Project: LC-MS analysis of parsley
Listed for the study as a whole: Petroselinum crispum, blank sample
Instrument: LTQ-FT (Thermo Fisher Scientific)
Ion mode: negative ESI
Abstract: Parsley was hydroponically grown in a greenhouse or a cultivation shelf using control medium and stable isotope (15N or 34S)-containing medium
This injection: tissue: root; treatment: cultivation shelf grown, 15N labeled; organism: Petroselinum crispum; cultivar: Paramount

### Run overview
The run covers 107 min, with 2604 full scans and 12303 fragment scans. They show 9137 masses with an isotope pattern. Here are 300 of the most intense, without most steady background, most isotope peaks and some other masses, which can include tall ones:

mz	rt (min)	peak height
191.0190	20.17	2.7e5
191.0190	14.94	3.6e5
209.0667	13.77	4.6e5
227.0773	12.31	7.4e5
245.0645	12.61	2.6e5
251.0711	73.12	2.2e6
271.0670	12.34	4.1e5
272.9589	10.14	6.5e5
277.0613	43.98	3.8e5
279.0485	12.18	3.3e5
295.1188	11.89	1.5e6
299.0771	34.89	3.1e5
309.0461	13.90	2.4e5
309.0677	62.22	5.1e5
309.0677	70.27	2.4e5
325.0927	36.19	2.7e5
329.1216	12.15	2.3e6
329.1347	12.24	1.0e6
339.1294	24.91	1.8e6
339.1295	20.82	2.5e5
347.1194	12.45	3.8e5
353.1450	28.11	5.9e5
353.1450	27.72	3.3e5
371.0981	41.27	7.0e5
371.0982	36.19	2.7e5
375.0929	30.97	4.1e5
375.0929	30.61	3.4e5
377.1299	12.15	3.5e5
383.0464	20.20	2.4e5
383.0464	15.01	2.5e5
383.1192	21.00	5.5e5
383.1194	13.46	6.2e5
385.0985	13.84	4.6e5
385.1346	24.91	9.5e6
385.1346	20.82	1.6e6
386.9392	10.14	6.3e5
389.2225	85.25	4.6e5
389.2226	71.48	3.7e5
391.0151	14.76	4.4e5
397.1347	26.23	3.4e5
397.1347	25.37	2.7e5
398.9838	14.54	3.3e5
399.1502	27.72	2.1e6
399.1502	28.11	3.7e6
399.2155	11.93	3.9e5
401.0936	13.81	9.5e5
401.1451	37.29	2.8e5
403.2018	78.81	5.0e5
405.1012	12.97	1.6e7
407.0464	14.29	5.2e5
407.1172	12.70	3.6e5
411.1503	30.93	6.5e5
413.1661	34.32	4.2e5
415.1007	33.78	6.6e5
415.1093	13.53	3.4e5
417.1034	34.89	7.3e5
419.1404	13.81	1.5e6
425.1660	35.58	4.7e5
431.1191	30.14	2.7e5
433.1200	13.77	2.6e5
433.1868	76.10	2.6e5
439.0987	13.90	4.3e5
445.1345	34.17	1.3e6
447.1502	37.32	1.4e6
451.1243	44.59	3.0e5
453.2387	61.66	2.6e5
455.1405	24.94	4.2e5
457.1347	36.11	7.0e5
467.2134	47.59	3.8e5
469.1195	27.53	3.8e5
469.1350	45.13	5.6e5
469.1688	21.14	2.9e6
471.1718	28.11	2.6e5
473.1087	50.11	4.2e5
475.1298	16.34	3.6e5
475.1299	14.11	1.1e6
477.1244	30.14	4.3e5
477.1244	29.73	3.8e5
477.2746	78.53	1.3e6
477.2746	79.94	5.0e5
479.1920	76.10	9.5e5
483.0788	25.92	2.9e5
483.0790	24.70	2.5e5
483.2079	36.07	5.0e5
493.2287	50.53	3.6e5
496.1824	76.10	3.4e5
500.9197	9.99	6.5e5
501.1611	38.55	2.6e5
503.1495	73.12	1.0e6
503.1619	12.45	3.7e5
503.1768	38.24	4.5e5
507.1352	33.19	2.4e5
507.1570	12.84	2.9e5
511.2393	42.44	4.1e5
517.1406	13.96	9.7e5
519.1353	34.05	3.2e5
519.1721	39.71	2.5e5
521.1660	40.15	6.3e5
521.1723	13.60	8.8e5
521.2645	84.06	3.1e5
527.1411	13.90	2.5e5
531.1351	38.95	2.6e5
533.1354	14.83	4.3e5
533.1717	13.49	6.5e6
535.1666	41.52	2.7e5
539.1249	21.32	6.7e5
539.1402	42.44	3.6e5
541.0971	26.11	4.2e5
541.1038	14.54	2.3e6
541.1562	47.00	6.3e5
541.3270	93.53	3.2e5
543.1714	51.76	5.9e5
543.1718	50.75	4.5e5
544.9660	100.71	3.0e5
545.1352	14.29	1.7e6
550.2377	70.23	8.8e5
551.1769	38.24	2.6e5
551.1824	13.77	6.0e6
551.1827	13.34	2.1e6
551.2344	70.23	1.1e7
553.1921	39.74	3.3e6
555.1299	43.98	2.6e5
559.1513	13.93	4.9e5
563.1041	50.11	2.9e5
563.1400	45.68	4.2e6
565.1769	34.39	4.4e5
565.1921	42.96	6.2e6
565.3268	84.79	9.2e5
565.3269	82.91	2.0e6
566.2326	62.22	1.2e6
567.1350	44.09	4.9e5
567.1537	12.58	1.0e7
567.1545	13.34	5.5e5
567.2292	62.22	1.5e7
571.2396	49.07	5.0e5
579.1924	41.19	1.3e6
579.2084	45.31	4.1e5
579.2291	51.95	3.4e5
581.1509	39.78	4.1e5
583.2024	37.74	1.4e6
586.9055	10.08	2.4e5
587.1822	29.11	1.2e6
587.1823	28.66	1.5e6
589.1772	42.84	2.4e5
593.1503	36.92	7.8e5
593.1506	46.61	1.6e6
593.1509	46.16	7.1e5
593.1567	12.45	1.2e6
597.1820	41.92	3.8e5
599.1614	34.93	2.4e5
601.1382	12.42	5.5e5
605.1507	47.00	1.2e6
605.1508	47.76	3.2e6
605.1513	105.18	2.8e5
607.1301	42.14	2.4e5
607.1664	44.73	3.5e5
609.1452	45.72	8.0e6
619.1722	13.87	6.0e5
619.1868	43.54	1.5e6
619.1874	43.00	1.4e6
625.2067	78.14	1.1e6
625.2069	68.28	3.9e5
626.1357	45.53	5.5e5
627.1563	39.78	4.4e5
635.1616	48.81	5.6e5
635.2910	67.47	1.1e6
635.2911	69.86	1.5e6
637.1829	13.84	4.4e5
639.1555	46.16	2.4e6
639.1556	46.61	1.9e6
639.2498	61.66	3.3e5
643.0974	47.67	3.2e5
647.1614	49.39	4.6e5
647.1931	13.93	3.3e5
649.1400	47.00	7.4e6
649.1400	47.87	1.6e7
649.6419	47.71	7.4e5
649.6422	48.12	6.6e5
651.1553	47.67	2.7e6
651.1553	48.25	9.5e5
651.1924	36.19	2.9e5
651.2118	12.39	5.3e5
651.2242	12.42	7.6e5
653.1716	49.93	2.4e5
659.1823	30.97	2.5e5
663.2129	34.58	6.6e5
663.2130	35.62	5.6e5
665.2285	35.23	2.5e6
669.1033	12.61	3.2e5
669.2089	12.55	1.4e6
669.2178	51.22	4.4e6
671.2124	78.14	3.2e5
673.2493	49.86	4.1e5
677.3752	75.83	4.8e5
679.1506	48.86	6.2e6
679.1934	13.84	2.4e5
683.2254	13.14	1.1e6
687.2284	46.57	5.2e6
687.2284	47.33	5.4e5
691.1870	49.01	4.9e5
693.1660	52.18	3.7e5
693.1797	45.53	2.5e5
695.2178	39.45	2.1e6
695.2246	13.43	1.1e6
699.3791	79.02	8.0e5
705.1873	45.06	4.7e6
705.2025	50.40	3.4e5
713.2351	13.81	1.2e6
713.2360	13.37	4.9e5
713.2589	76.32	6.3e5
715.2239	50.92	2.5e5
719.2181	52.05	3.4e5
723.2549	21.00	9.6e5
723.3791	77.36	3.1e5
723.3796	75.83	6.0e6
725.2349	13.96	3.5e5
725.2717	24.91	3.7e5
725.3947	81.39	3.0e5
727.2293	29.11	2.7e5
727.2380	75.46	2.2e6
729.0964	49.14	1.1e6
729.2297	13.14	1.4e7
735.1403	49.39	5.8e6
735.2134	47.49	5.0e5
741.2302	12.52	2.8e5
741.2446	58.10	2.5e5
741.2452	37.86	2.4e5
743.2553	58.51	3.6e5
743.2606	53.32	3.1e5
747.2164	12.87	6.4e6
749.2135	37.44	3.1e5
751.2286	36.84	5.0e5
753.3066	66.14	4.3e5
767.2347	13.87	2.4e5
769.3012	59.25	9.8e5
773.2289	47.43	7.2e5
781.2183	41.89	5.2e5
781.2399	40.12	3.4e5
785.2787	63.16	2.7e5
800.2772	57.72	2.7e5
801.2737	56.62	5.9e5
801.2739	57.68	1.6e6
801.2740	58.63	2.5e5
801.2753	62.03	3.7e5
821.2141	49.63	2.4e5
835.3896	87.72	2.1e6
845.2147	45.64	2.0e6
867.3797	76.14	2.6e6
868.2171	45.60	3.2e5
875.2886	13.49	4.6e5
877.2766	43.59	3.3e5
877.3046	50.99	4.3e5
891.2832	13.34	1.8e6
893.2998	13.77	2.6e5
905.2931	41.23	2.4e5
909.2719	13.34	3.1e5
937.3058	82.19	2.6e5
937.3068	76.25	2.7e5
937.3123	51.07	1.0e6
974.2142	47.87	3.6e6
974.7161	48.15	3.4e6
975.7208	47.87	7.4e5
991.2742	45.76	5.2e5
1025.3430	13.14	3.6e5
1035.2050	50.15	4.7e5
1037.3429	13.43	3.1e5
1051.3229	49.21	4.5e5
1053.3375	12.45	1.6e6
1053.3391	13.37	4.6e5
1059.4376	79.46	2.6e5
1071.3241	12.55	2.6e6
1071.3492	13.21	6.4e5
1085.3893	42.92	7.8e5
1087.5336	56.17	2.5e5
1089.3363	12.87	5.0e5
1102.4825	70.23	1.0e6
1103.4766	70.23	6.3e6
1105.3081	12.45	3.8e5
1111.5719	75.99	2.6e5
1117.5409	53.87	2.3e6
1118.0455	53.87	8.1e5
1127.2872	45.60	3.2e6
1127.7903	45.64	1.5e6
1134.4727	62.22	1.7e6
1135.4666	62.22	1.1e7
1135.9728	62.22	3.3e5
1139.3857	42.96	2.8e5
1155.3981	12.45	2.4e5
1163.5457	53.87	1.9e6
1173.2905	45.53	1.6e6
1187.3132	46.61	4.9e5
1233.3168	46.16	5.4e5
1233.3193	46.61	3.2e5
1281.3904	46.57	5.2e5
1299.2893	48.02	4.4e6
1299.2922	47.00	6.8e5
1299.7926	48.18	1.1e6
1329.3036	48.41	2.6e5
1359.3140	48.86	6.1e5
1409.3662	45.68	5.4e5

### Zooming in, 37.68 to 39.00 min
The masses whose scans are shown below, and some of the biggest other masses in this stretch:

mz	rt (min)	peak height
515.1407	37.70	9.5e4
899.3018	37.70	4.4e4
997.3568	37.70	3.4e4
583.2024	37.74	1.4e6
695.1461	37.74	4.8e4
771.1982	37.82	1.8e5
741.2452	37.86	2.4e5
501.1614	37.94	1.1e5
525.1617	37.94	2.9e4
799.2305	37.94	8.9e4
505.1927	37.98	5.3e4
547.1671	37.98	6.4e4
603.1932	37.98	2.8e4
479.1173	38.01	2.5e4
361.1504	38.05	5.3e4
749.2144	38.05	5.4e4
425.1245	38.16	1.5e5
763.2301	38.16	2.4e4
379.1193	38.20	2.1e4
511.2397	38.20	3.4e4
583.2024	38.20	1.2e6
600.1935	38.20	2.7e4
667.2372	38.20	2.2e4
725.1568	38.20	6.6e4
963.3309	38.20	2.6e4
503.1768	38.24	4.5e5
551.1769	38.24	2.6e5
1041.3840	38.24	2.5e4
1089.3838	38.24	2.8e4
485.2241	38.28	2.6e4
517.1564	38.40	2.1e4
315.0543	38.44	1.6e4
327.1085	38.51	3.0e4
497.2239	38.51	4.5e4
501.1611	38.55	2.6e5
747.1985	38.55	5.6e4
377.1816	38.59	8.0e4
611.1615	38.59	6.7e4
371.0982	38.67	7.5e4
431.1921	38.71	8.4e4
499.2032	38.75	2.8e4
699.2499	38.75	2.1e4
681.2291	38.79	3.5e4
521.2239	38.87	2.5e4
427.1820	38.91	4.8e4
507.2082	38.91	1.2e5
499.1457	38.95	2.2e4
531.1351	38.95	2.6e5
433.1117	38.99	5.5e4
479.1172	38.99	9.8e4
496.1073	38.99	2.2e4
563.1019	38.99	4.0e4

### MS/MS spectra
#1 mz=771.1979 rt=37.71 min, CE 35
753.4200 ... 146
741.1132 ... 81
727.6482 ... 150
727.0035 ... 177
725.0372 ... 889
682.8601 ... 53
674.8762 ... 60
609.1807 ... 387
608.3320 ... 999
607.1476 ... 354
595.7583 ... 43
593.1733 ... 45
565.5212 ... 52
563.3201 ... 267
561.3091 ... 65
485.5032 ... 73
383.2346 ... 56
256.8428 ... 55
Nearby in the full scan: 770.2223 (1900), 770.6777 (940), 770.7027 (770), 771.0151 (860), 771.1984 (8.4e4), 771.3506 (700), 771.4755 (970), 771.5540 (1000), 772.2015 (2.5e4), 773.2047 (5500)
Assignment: Best ion formula, uncertain: C33H39O21-. Much of the strong signal is not assigned to this ion.

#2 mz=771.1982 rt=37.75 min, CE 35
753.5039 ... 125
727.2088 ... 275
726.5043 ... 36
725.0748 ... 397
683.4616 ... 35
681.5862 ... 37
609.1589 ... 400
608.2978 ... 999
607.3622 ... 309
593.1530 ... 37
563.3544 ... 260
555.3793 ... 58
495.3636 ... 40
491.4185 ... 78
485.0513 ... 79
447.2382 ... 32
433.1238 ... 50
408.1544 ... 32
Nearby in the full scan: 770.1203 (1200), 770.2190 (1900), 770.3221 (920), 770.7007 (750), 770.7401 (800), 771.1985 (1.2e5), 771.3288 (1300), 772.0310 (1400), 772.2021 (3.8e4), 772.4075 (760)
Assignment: Best ion formula, uncertain: C33H39O21-. Much of the strong signal is not assigned to this ion.

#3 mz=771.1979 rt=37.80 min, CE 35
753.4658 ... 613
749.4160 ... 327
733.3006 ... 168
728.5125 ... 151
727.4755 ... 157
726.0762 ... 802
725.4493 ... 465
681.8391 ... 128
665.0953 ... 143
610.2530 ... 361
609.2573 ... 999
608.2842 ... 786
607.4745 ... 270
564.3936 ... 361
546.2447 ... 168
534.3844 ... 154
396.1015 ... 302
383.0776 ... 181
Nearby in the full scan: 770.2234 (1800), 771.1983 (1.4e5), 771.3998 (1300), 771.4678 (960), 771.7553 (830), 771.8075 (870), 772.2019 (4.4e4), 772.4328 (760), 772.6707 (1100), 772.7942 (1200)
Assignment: Best ion formula, uncertain: C33H39O21-. Much of the strong signal is not assigned to this ion.

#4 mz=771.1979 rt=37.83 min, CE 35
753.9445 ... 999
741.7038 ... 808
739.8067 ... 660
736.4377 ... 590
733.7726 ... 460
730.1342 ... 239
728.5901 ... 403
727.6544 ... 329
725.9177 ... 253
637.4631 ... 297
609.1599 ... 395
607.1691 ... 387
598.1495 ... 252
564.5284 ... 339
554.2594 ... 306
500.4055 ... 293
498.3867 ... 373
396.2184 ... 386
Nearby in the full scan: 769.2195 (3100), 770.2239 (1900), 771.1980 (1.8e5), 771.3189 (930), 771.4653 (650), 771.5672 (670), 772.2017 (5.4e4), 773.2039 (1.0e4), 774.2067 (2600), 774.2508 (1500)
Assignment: Best ion formula, uncertain: C33H39O21-. Much of the strong signal is not assigned to this ion.

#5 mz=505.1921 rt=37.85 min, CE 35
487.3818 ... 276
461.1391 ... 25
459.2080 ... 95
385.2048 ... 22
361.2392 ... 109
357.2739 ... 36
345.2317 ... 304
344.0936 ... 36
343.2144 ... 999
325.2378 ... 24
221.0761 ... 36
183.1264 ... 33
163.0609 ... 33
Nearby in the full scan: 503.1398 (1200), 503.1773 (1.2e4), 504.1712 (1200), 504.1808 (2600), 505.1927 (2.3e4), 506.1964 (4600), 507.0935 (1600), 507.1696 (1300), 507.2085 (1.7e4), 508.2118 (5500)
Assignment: Best ion formula, uncertain: C22H33O13-. A better scan would help confirm this.

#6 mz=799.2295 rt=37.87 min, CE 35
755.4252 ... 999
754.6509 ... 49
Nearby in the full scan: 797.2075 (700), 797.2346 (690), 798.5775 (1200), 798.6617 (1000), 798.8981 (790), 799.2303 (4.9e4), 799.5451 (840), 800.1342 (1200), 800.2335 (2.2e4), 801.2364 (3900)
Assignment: Best ion formula, uncertain: C35H43O21-. Much of the strong signal is not assigned to this ion.

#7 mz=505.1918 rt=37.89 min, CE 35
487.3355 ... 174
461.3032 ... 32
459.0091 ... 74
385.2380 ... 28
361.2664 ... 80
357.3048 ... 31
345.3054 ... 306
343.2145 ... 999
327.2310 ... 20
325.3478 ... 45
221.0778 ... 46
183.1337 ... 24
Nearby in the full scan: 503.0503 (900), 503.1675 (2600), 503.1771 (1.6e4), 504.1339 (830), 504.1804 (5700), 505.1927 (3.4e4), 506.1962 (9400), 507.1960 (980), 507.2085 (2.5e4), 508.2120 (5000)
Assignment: Best ion formula, uncertain: C22H33O13-. A better scan would help confirm this.

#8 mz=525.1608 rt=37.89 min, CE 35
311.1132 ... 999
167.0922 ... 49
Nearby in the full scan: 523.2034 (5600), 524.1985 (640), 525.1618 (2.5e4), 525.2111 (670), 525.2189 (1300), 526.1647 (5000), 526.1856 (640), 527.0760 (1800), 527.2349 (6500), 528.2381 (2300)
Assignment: The ion is C24H29O13-.
Peak formulas, by exact mass: 167.0922: C6H15O5- | 311.1132: C15H19O7-

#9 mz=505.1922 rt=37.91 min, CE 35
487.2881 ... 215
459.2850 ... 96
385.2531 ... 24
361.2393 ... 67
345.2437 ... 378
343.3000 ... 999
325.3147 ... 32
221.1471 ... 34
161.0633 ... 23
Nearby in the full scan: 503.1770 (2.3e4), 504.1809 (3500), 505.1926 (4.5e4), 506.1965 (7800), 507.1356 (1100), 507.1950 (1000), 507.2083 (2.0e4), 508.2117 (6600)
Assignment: Best ion formula, uncertain: C22H33O13-. A better scan would help confirm this. Much of the strong signal is not assigned to this ion.

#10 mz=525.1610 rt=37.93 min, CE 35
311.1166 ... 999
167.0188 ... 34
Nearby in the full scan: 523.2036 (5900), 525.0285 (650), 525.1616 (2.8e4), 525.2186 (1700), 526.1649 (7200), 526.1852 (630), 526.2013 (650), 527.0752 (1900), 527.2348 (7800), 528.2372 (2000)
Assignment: The ion is C24H29O13-. A better scan would help confirm this.

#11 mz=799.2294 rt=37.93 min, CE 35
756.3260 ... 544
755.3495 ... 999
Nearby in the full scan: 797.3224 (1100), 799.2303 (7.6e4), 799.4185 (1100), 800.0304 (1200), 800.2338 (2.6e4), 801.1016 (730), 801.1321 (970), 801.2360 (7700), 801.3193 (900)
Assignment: Best ion formula, uncertain: C35H43O21-. Much of the strong signal is not assigned to this ion.

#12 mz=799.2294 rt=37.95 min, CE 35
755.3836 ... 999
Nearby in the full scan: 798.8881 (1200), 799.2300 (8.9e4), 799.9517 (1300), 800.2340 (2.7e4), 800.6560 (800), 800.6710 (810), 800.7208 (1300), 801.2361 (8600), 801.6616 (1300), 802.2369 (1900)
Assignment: Best ion formula, uncertain: C35H43O21-. Much of the strong signal is not assigned to this ion.

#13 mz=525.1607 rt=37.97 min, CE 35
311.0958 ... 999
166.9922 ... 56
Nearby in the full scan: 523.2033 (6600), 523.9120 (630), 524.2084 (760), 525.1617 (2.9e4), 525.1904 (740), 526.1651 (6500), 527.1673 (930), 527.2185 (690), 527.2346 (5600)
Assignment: The ion is C24H29O13-. A better scan would help confirm this.

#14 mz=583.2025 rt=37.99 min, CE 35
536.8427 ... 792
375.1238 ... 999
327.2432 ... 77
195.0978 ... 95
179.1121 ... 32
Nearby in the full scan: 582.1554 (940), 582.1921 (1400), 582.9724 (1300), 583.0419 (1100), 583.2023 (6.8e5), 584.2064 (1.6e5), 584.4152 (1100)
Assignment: Best ion formula, uncertain: C27H35O14-. A better scan would help confirm this. Much of the strong signal is not assigned to this ion.

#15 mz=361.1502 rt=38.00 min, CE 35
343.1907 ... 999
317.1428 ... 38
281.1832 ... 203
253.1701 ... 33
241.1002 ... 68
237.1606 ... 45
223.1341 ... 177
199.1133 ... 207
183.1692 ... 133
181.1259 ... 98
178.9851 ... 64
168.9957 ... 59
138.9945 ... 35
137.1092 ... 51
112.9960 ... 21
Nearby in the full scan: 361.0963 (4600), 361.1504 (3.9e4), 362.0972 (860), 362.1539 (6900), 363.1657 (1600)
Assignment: Mass differences fit HPO3 to 281.1832.

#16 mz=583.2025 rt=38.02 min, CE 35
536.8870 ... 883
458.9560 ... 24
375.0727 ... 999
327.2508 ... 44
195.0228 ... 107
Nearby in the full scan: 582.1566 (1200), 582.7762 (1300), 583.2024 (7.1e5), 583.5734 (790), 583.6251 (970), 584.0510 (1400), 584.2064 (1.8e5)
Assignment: Best ion formula, uncertain: C27H35O14-. A better scan would help confirm this.
Peak formulas, by exact mass: 375.0727: C18H15O9-

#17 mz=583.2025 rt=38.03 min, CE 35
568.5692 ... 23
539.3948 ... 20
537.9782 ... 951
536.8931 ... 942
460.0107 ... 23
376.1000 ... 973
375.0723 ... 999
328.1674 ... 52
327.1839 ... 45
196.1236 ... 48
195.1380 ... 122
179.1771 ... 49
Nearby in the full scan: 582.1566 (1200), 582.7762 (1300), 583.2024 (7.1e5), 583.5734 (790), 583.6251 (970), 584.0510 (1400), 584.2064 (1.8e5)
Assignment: Best ion formula, uncertain: C27H35O14-. A better scan would help confirm this.

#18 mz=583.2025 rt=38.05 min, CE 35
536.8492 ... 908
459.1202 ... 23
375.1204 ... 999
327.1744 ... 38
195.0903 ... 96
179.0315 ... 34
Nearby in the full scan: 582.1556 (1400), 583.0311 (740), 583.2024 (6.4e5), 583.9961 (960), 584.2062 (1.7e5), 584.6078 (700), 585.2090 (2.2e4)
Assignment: Best ion formula, uncertain: C27H35O14-. A better scan would help confirm this. Much of the strong signal is not assigned to this ion.

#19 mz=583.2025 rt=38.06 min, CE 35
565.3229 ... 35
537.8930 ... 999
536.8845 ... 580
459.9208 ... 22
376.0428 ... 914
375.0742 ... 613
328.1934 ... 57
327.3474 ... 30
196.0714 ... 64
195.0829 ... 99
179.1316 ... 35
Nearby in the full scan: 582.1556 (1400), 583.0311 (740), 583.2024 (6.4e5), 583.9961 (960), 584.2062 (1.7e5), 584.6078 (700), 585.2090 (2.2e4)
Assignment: Best ion formula, uncertain: C27H35O14-. A better scan would help confirm this. Much of the strong signal is not assigned to this ion.

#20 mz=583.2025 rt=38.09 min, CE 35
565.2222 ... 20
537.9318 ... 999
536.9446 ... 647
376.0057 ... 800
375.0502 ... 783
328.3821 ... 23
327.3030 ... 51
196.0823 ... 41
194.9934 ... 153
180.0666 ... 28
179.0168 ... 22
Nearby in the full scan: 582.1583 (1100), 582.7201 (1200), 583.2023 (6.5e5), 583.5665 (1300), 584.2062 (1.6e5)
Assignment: Best ion formula, uncertain: C27H35O14-. A better scan would help confirm this. Much of the strong signal is not assigned to this ion.

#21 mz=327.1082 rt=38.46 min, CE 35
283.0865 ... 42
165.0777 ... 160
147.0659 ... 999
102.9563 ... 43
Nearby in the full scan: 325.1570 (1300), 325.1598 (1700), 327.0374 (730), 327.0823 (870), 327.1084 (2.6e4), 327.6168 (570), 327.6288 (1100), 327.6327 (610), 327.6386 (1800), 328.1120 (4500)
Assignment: Best ion formula, uncertain: C15H19O8-.
Peak formulas, by exact mass: 147.0659: C6H11O4- | 165.0777: C6H13O5-

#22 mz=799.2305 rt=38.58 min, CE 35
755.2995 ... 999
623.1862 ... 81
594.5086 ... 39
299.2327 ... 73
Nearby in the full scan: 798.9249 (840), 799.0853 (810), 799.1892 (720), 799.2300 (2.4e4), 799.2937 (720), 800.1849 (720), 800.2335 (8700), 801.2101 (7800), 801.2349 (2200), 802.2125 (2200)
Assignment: The ion is C35H43O21-. Much of the strong signal is not assigned to this ion.

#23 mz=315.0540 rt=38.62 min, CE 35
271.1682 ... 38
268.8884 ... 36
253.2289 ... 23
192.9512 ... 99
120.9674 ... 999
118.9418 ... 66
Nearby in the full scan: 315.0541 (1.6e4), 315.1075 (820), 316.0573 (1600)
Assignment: Reads as inorganic or metal-containing ion.

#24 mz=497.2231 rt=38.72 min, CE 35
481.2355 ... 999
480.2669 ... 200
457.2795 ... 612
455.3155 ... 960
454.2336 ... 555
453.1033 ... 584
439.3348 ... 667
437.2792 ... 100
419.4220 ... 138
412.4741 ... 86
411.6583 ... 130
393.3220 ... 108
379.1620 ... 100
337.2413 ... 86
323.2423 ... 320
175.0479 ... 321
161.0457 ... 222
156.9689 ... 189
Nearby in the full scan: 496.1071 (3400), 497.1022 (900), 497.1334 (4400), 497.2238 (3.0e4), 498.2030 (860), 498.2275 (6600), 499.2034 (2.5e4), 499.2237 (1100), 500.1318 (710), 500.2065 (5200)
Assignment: Best ion formula, uncertain: C21H37O13-. Much of the strong signal is not assigned to this ion.

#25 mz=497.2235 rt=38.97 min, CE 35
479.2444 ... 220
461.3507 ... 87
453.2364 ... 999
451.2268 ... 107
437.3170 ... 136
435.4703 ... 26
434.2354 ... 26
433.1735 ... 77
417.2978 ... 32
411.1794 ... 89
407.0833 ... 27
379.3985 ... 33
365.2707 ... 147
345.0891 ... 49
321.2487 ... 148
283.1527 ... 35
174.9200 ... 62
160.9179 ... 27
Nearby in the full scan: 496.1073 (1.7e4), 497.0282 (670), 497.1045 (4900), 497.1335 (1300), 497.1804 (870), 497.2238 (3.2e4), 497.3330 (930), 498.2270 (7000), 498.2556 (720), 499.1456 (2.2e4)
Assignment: Best ion formula, uncertain: C21H37O13-.

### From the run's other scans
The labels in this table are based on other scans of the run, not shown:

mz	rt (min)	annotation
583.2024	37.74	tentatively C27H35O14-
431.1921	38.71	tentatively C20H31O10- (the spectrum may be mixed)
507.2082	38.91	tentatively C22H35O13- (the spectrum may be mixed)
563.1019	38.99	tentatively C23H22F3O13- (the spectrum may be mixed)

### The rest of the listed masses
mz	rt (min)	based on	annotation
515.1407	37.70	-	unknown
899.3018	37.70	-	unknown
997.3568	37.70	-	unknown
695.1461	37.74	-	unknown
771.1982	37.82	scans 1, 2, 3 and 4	tentatively C33H39O21- (the spectrum may be mixed)
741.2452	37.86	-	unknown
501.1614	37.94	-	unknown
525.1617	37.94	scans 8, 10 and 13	C24H29O13-
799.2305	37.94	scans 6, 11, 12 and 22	tentatively C35H43O21- (the spectrum may be mixed)
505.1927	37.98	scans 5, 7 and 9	tentatively C22H33O13-
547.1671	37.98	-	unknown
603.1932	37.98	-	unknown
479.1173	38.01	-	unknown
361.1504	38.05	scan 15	unknown
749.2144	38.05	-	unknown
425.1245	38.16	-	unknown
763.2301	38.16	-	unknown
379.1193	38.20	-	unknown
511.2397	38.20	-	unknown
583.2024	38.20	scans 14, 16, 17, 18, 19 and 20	tentatively C27H35O14- (the spectrum may be mixed)
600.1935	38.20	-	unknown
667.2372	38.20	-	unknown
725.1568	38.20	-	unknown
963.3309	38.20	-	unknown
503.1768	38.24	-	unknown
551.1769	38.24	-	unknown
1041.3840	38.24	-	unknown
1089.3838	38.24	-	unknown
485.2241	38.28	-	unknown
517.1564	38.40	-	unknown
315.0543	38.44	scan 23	probably an inorganic or metal-containing ion
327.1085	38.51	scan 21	tentatively C15H19O8-
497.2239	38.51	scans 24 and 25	tentatively C21H37O13- (the spectrum may be mixed)
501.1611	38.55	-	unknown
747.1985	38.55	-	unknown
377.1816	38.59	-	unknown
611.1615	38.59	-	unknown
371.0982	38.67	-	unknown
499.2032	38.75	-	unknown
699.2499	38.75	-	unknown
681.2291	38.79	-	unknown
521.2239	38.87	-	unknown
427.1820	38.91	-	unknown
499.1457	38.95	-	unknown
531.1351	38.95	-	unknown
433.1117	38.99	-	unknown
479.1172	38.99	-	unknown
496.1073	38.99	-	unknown